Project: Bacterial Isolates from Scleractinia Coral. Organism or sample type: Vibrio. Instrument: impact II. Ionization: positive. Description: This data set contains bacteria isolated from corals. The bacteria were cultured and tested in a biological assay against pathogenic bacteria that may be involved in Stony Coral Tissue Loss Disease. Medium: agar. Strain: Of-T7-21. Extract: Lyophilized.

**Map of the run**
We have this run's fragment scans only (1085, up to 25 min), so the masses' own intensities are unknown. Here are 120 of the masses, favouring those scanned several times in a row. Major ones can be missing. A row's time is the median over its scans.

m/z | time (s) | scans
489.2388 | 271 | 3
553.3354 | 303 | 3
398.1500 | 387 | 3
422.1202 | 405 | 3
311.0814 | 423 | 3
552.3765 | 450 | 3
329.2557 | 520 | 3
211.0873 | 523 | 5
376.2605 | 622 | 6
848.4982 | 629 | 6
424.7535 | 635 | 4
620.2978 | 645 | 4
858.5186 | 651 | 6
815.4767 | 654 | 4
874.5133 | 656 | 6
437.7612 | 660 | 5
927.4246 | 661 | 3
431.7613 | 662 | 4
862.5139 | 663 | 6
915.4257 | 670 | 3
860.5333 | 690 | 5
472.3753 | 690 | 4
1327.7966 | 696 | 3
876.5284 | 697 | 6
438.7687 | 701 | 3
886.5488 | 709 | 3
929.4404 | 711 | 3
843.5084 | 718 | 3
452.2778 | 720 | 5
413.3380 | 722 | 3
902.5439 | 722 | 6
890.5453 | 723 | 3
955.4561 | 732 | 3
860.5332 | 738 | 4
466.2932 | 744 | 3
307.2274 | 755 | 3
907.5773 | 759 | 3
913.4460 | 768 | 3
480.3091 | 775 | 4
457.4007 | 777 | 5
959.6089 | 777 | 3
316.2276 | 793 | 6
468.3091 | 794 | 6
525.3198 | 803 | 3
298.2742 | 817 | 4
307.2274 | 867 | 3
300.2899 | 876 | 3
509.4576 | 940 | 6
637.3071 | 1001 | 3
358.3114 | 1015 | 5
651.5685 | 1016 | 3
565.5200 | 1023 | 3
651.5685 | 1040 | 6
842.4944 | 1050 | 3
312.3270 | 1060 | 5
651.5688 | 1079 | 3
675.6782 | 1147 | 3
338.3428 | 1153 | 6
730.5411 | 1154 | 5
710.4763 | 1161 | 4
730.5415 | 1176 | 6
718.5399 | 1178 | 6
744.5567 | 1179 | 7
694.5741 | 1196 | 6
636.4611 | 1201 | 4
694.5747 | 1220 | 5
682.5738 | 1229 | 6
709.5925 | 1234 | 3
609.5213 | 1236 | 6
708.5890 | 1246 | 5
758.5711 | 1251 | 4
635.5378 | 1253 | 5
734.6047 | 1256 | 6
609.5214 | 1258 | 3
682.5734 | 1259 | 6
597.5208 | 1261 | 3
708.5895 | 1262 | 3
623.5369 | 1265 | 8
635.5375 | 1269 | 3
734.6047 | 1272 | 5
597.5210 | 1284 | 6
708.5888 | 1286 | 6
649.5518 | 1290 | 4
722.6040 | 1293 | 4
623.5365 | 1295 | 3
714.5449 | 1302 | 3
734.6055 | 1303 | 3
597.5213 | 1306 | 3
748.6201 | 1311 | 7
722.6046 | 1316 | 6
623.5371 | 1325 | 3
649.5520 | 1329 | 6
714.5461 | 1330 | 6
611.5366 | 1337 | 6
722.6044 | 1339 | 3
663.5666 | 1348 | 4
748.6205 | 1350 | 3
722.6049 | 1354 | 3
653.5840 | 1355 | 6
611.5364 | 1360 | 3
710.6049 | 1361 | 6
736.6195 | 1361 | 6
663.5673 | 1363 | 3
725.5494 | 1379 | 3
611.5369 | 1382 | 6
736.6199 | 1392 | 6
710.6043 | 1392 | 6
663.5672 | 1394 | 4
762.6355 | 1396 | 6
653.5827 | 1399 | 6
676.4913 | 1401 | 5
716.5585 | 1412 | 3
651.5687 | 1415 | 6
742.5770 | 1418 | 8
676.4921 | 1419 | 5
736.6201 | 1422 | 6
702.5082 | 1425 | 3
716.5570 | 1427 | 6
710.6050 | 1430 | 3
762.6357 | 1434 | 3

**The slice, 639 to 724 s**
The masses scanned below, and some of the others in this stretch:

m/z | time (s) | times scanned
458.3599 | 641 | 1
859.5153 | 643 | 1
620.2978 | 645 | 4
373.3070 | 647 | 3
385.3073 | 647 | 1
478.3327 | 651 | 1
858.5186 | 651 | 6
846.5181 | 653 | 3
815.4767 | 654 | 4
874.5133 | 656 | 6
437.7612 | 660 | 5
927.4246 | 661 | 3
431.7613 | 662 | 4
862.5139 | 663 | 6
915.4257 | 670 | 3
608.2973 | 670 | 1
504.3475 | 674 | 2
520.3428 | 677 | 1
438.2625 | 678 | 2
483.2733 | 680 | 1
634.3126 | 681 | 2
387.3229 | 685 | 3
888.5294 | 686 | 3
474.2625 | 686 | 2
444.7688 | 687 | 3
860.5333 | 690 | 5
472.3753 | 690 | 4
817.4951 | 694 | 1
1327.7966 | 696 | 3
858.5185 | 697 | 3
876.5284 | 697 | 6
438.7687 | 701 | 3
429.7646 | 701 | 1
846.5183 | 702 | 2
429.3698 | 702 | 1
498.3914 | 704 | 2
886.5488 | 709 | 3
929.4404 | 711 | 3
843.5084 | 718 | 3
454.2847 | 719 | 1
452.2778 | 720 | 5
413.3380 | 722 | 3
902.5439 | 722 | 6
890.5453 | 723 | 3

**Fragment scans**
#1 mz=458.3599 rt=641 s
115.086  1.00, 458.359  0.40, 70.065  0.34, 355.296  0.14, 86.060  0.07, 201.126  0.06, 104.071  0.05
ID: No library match. Formula candidates: C24H48N3O5+ 0.46. Low-mass fragments fit 115.086 C5H11N2O+, 104.071 C4H10NO2+, 86.060 C4H8NO+, 70.065 C4H8N+.

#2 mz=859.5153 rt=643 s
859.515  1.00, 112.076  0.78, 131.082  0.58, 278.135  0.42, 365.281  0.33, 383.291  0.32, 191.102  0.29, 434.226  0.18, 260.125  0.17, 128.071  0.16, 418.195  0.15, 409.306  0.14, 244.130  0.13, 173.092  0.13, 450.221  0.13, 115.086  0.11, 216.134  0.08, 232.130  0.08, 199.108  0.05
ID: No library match. No confident formula. Low-mass fragments fit 173.092 C7H13N2O3+, 131.082 C5H11N2O2+, 128.071 C6H10NO2+, 115.086 C5H11N2O+, 112.076 C6H10NO+.

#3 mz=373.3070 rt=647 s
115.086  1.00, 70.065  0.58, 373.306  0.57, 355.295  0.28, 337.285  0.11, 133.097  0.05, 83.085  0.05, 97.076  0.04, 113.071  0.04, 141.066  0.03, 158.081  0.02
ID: Likely formula C20H40N2O4 ([M+H]+, ion C20H41N2O4+). Estimated probability 0.99. Class: Carboxylic acids and derivatives.
Peak formulas, by exact mass: m/z 373.306 precursor | m/z 355.295 C20H39N2O3+ loss of H2O | m/z 337.285 C20H37N2O2+ loss of 2 H2O | m/z 133.097 C5H13N2O2+ | m/z 115.086 C5H11N2O+ | m/z 97.076 C5H9N2+ | m/z 83.085 C6H11+ | m/z 70.065 C4H8N+

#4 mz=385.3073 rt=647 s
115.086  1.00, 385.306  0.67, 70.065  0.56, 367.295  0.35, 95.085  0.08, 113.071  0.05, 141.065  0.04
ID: Likely formula C21H40N2O4 ([M+H]+, ion C21H41N2O4+). Estimated probability 0.88.
Peak formulas, by exact mass: m/z 385.306 precursor | m/z 367.295 C21H39N2O3+ loss of H2O | m/z 115.086 C5H11N2O+ | m/z 113.071 C5H9N2O+ | m/z 95.085 C7H11+ | m/z 70.065 C4H8N+

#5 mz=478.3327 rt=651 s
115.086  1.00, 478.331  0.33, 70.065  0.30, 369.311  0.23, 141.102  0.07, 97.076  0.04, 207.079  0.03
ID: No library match. No confident formula. Low-mass fragments fit 141.102 C7H13N2O+, 115.086 C5H11N2O+, 70.065 C4H8N+.

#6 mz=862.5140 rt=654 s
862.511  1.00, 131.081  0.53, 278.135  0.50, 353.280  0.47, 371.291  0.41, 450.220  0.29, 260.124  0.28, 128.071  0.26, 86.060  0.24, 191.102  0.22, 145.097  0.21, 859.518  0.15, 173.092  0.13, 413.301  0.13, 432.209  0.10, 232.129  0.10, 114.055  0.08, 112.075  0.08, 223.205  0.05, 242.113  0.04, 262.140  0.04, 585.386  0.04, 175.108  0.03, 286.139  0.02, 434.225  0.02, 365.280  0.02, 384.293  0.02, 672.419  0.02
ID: Likely formula C39H71N7O14 ([M+H]+, ion C39H72N7O14+). Estimated probability 0.82.
Chance of each structure for C39H71N7O14 [M+H]+: CCCCCCCCCCCCC(O)CC(=O)NC(CCCN(O)C(C)=O)C(=O)NC(CCCN(O)C(C)=O)C(=O)NC(CO)C(=O)NC(CCCN(O)C(C)=O)C(=O)O (in silico) 15% | something else 85%
Peak formulas, by exact mass: m/z 862.511 precursor | m/z 434.225 C17H32N5O8+ | m/z 432.209 C17H30N5O8+ | m/z 384.293 C14H38N7O5+ | m/z 365.280 C21H37N2O3+ | m/z 353.280 C20H37N2O3+ | m/z 286.139 C12H20N3O5+ | m/z 260.124 C10H18N3O5+ | m/z 242.113 C10H16N3O4+ | m/z 232.129 C9H18N3O4+ | m/z 223.205 C15H27O+ | m/z 191.102 C7H15N2O4+ | m/z 175.108 C7H15N2O3+ | m/z 173.092 C7H13N2O3+ | m/z 145.097 C6H13N2O2+ | m/z 131.081 C5H11N2O2+ | m/z 128.071 C6H10NO2+ | m/z 114.055 C5H8NO2+ | m/z 112.075 C6H10NO+ | m/z 86.060 C4H8NO+

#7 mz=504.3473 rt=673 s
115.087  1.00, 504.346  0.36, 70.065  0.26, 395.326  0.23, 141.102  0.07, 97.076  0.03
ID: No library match. Formula candidates: C25H50N3O5S+ 0.11. Low-mass fragments fit 141.102 C7H13N2O+, 115.087 C5H11N2O+, 70.065 C4H8N+.

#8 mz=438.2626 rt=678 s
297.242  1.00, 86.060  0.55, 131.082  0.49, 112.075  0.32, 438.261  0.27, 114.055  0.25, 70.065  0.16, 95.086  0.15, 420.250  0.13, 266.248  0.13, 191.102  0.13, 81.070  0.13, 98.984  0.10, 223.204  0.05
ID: Fragments are those of a lysophosphatidylethanolamine. Mass fits LPE 15:1, C20H40NO7P, as [M+H]+.
Peak formulas, by exact mass: m/z 438.261 precursor | m/z 420.250 C20H39NO6P+ loss of H2O | m/z 297.242 C18H33O3+ loss of C2H8NO4P | m/z 266.248 C17H32NO+ loss of C3H9O6P | m/z 223.204 C15H27O+ | m/z 114.055 C5H8NO2+ | m/z 112.075 C6H10NO+ | m/z 98.984 H4O4P+ | m/z 95.086 C7H11+ | m/z 86.060 C4H8NO+ | m/z 81.070 C6H9+ | m/z 70.065 C4H8N+

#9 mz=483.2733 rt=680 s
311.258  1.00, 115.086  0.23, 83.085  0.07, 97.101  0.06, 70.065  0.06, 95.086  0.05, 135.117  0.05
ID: Tentatively the lipid LPG 16:1 (C22H43O9P, [M+H]+). Estimated probability 0.52.
Peak formulas, by exact mass: m/z 311.258 C19H35O3+ loss of C3H9O6P | m/z 135.117 C10H15+ | m/z 97.101 C7H13+ | m/z 95.086 C7H11+ | m/z 83.085 C6H11+

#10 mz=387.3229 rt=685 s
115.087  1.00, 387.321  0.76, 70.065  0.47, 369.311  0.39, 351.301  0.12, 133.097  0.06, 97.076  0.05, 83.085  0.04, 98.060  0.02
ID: Formula C21H42N2O4, ion [M+H]+. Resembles 3-hydroxyhexadecanoyl ornithine (CCCCCCCCCCCCCC(O)CC(=O)NC(CCCN)C(=O)O) but not peak for peak; possibly an isomer. The spectrum does not separate it from (3-hydroxypentadecanoyl)lysine.
Peak formulas, by exact mass: m/z 387.321 precursor | m/z 369.311 C21H41N2O3+ loss of H2O | m/z 351.301 C21H39N2O2+ loss of 2 H2O | m/z 133.097 C5H13N2O2+ | m/z 115.087 C5H11N2O+ | m/z 98.060 C5H8NO+ | m/z 83.085 C6H11+ | m/z 70.065 C4H8N+

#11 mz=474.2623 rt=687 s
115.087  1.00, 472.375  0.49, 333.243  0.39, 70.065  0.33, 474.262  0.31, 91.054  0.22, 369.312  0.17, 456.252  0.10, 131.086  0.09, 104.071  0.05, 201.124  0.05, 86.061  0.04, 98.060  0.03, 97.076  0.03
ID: LPE 18:4, C23H40NO7P, [M+H]+; lysophosphatidylethanolamine by its class-specific fragments.
Peak formulas, by exact mass: m/z 474.262 precursor | m/z 333.243 C21H33O3+ loss of C2H8NO4P | m/z 131.086 C10H11+ | m/z 104.071 C4H10NO2+ | m/z 91.054 C7H7+ | m/z 86.061 C4H8NO+ | m/z 70.065 C4H8N+

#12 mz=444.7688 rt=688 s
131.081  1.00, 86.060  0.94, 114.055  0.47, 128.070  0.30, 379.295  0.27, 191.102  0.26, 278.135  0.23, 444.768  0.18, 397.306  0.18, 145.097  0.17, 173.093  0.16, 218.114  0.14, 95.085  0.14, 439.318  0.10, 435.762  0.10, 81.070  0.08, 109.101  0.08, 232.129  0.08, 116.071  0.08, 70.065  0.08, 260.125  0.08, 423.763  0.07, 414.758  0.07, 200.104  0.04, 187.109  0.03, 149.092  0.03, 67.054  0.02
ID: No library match. No confident formula. Low-mass fragments fit 145.097 C6H13N2O2+, 131.081 C5H11N2O2+, 128.070 C6H10NO2+, 116.071 C5H10NO2+, 114.055 C5H8NO2+, 109.101 C8H13+, 95.085 C7H11+, 86.060 C4H8NO+, 81.070 C6H9+, 70.065 C4H8N+.

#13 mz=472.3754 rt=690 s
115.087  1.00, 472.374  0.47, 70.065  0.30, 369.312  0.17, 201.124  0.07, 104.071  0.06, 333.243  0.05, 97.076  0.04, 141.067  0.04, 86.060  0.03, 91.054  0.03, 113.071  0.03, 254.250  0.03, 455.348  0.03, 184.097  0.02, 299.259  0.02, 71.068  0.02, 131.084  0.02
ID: Likely formula C25H49N3O5 ([M+H]+, ion C25H50N3O5+). Estimated probability 0.81.
Chance of each structure for C25H49N3O5 [M+H]+: CCCCCCCCCCCCCC(O)CC(=O)NC(CCCN)C(=O)NCCCC(=O)O (in silico) 15% | something else 85%
Peak formulas, by exact mass: m/z 472.374 precursor | m/z 369.312 C21H41N2O3+ loss of C4H9NO2 | m/z 201.124 C9H17N2O3+ | m/z 141.067 C6H9N2O2+ | m/z 115.087 C5H11N2O+ | m/z 104.071 C4H10NO2+ | m/z 97.076 C5H9N2+ | m/z 70.065 C4H8N+

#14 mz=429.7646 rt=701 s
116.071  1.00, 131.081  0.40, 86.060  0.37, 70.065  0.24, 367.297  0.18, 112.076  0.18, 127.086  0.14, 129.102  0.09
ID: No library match. No confident formula. Low-mass fragments fit 131.081 C5H11N2O2+, 129.102 C6H13N2O+, 127.086 C6H11N2O+, 116.071 C5H10NO2+, 112.076 C6H10NO+, 86.060 C4H8NO+, 70.065 C4H8N+.

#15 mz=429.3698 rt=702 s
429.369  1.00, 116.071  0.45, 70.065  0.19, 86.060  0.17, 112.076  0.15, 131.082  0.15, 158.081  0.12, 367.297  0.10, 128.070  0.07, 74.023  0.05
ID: Tentative composition C24H49N2O4+. A better scan would help confirm this. Estimated probability 0.71.
Peak formulas, by exact mass: m/z 429.369 precursor | m/z 367.297 C21H39N2O3+ | m/z 158.081 C7H12NO3+ | m/z 131.082 C5H11N2O2+ | m/z 128.070 C6H10NO2+ | m/z 116.071 C5H10NO2+ | m/z 112.076 C6H10NO+ | m/z 86.060 C4H8NO+ | m/z 74.023 C2H4NO2+ | m/z 70.065 C4H8N+

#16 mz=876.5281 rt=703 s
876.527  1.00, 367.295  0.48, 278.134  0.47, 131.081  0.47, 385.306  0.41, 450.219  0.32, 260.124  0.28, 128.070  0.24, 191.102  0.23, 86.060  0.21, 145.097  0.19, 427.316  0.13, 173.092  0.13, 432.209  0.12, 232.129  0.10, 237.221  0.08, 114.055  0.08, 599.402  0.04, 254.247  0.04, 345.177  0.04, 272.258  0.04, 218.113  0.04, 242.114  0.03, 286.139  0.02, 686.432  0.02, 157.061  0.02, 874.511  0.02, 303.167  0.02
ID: Likely formula C40H73N7O14 ([M+H]+, ion C40H74N7O14+). Estimated probability 0.89.
Chance of each structure for C40H73N7O14 [M+H]+: CCCCCCCCCCCCCC(O)CC(=O)NC(CCCN(O)C(C)=O)C(=O)NC(CCCN(O)C(C)=O)C(=O)NC(CO)C(=O)NC(CCCN(O)C(C)=O)C(=O)O (in silico) 20% | something else 80%
Peak formulas, by exact mass: m/z 876.527 precursor | m/z 599.402 C30H55N4O8+ | m/z 432.209 C17H30N5O8+ | m/z 367.295 C21H39N2O3+ | m/z 345.177 C14H25N4O6+ | m/z 286.139 C12H20N3O5+ | m/z 278.134 C10H20N3O6+ | m/z 272.258 C16H34NO2+ | m/z 260.124 C10H18N3O5+ | m/z 254.247 C16H32NO+ | m/z 242.114 C10H16N3O4+ | m/z 237.221 C16H29O+ | m/z 232.129 C9H18N3O4+ | m/z 218.113 C8H16N3O4+ | m/z 191.102 C7H15N2O4+ | m/z 173.092 C7H13N2O3+ | m/z 145.097 C6H13N2O2+ | m/z 131.081 C5H11N2O2+ | m/z 128.070 C6H10NO2+ | m/z 114.055 C5H8NO2+ | m/z 86.060 C4H8NO+

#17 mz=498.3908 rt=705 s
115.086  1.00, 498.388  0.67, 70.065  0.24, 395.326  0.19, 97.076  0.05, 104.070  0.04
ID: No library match. Formula candidates: C27H52N3O5+ 0.62. Top candidate: [M+H]+ of C27H51N3O5. If C27H52N3O5+: peaks explained: 395.326 C23H43N2O3+, 115.086 C5H11N2O+, 104.070 C4H10NO2+, 97.076 C5H9N2+, 70.065 C4H8N+.

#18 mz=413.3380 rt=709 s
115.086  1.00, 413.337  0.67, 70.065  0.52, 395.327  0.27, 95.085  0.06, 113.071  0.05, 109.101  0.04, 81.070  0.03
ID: Likely formula C23H44N2O4 ([M+H]+, ion C23H45N2O4+). Estimated probability 0.94.
Peak formulas, by exact mass: m/z 413.337 precursor | m/z 395.327 C23H43N2O3+ loss of H2O | m/z 115.086 C5H11N2O+ | m/z 113.071 C5H9N2O+ | m/z 95.085 C7H11+ | m/z 70.065 C4H8N+

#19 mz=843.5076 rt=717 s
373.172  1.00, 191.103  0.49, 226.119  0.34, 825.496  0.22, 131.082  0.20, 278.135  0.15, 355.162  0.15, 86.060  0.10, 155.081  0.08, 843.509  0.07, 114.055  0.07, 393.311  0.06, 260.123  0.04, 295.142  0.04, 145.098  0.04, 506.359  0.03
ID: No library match. No confident formula. Losses from the precursor: H2O to 825.496. Low-mass fragments fit 155.081 C7H11N2O2+, 131.082 C5H11N2O2+, 114.055 C5H8NO2+, 86.060 C4H8NO+.

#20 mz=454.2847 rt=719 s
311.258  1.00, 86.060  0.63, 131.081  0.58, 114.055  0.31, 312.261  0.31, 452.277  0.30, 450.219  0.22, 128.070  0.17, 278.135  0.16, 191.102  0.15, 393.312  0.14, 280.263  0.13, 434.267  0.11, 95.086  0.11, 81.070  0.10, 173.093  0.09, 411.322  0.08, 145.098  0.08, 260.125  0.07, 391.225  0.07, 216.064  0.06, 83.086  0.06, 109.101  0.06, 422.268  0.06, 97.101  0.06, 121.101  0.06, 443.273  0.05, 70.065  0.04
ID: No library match. No confident formula. Low-mass fragments fit 131.081 C5H11N2O2+, 128.070 C6H10NO2+, 121.101 C9H13+, 114.055 C5H8NO2+, 109.101 C8H13+, 97.101 C7H13+, 95.086 C7H11+, 86.060 C4H8NO+, 83.086 C6H11+, 81.070 C6H9+.

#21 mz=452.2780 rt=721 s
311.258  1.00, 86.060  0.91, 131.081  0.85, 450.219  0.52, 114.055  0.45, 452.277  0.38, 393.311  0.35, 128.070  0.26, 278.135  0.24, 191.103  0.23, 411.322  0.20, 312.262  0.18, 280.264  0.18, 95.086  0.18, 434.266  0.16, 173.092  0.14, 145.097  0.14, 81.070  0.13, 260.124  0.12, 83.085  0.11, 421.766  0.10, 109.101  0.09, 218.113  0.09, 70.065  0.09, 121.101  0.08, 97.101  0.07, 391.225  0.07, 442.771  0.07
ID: LPE 16:1, C21H42NO7P, [M+H]+; lysophosphatidylethanolamine by its class-specific fragments.
Peak formulas, by exact mass: m/z 452.277 precursor | m/z 434.266 C21H41NO6P+ loss of H2O | m/z 391.225 C19H36O6P+ loss of C2H7NO | m/z 311.258 C19H35O3+ loss of C2H8NO4P | m/z 280.264 C18H34NO+ loss of C3H9O6P | m/z 128.070 C6H10NO2+ | m/z 121.101 C9H13+ | m/z 114.055 C5H8NO2+ | m/z 109.101 C8H13+ | m/z 97.101 C7H13+ | m/z 95.086 C7H11+ | m/z 86.060 C4H8NO+ | m/z 83.085 C6H11+ | m/z 81.070 C6H9+ | m/z 70.065 C4H8N+

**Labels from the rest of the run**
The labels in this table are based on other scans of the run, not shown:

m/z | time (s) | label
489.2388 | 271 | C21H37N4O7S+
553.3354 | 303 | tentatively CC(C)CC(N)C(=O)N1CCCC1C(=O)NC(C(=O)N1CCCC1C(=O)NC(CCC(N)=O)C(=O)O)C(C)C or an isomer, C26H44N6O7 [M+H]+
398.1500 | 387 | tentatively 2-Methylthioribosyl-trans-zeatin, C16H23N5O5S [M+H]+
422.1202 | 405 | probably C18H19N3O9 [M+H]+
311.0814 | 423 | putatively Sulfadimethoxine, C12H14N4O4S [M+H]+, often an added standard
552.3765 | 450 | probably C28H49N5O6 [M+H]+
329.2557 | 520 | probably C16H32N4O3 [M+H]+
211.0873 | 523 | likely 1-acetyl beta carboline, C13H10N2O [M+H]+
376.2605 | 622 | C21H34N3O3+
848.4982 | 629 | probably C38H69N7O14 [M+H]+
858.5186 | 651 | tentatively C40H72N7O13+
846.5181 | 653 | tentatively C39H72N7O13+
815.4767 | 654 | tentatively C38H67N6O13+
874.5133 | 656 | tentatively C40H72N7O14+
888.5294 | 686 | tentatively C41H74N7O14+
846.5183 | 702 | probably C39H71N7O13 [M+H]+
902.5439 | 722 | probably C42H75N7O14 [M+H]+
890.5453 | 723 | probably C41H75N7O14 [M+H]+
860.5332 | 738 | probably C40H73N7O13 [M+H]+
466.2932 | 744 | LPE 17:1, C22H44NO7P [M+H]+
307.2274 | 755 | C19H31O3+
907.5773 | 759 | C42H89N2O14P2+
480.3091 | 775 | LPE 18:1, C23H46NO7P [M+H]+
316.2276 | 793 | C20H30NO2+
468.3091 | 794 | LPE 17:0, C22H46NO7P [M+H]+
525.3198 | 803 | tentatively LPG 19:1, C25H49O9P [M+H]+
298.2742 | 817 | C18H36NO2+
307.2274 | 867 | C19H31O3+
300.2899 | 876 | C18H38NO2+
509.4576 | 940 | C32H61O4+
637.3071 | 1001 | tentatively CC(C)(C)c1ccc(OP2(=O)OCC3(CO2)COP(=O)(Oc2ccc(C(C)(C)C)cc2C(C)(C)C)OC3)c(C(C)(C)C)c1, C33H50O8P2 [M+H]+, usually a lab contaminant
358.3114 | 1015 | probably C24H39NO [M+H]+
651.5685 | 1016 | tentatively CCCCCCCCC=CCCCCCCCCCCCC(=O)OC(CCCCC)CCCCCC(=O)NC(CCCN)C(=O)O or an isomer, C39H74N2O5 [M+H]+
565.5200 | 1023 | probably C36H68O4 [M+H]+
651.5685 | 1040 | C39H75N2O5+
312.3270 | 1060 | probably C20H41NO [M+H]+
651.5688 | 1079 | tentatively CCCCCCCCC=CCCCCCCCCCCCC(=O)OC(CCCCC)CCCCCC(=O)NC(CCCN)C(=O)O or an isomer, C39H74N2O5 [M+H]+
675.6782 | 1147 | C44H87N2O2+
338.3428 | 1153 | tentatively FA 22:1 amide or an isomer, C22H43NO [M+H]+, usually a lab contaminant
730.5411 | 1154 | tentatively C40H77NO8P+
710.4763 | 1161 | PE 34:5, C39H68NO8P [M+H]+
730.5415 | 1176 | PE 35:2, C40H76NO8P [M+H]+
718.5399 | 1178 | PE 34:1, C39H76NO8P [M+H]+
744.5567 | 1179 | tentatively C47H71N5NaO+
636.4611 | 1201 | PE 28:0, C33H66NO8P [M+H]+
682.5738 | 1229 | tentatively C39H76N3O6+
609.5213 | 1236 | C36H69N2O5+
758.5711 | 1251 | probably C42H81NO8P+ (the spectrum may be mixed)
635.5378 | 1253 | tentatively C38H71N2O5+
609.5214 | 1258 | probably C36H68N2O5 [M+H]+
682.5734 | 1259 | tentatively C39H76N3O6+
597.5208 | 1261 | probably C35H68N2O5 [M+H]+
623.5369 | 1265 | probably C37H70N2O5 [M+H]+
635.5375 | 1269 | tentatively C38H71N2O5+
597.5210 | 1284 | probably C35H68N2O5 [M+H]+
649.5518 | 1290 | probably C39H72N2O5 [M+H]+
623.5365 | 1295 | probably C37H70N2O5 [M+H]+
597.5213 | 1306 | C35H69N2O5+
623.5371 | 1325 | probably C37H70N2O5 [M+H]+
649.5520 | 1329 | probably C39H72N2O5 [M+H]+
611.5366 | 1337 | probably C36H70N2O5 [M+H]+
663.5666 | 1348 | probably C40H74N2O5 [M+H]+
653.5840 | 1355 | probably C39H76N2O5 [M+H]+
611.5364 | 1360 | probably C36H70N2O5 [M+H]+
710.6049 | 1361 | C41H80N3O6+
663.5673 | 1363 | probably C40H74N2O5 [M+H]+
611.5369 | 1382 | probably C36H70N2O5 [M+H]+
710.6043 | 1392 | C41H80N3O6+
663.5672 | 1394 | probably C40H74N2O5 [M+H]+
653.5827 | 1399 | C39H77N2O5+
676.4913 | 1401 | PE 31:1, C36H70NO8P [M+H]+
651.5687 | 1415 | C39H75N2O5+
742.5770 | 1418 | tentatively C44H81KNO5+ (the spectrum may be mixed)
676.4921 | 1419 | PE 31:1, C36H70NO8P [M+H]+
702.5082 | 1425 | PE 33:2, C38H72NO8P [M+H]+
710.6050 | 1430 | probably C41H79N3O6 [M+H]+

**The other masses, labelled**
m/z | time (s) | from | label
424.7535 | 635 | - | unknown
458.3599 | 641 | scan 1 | unknown
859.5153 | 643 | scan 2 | unknown
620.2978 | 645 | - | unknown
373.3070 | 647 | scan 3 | probably C20H40N2O4 [M+H]+
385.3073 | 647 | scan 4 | probably C21H40N2O4 [M+H]+
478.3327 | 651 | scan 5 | unknown
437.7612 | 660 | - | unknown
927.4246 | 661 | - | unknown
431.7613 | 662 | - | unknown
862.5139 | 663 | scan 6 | probably C39H71N7O14 [M+H]+
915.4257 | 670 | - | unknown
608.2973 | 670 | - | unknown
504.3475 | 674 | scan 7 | unknown
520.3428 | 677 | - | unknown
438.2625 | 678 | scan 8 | LPE 15:1, C20H40NO7P [M+H]+
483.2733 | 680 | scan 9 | tentatively LPG 16:1, C22H43O9P [M+H]+
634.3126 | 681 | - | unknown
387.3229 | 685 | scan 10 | tentatively 3-hydroxyhexadecanoyl ornithine or an isomer, C21H42N2O4 [M+H]+
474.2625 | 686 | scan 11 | LPE 18:4, C23H40NO7P [M+H]+
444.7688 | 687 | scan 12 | unknown
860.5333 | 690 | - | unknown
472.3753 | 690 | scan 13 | probably C25H49N3O5 [M+H]+
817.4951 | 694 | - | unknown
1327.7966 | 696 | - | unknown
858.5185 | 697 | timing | probably [M+H-H2O]+ of the molecule that gives 876.5284 (C40H73N7O14)
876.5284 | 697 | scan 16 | probably C40H73N7O14 [M+H]+
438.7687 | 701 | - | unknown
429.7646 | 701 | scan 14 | unknown
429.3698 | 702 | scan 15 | tentatively C24H49N2O4+
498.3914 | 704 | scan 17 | unknown
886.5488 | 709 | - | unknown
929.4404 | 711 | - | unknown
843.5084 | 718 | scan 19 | unknown
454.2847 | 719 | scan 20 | unknown
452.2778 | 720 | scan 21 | LPE 16:1, C21H42NO7P [M+H]+
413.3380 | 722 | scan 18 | probably C23H44N2O4 [M+H]+
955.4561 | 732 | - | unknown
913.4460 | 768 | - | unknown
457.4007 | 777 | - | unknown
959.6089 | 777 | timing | probably [2M+H]+ of the molecule that gives 480.3091 (LPE 18:1)
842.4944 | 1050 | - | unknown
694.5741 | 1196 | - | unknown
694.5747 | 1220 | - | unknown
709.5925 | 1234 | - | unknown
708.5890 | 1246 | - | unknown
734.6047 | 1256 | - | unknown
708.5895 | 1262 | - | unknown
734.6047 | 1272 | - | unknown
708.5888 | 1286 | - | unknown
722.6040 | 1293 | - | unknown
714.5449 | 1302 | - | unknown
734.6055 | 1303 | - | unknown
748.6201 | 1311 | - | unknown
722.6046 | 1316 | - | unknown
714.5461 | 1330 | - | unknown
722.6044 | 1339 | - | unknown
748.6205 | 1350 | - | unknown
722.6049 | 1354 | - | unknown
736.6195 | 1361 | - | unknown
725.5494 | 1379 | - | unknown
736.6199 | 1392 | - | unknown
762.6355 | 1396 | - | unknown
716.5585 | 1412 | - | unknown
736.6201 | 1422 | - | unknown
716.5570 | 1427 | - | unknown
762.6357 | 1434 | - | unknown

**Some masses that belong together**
- At 697 s, 2 masses probably come from one molecule, C40H73N7O14: 876.5284 [M+H]+ and 858.5185 [M+H-H2O]+.
- At 775 s, 2 masses probably come from one molecule, LPE 18:1 (C23H46NO7P): 480.3091 [M+H]+ and 959.6089 [2M+H]+.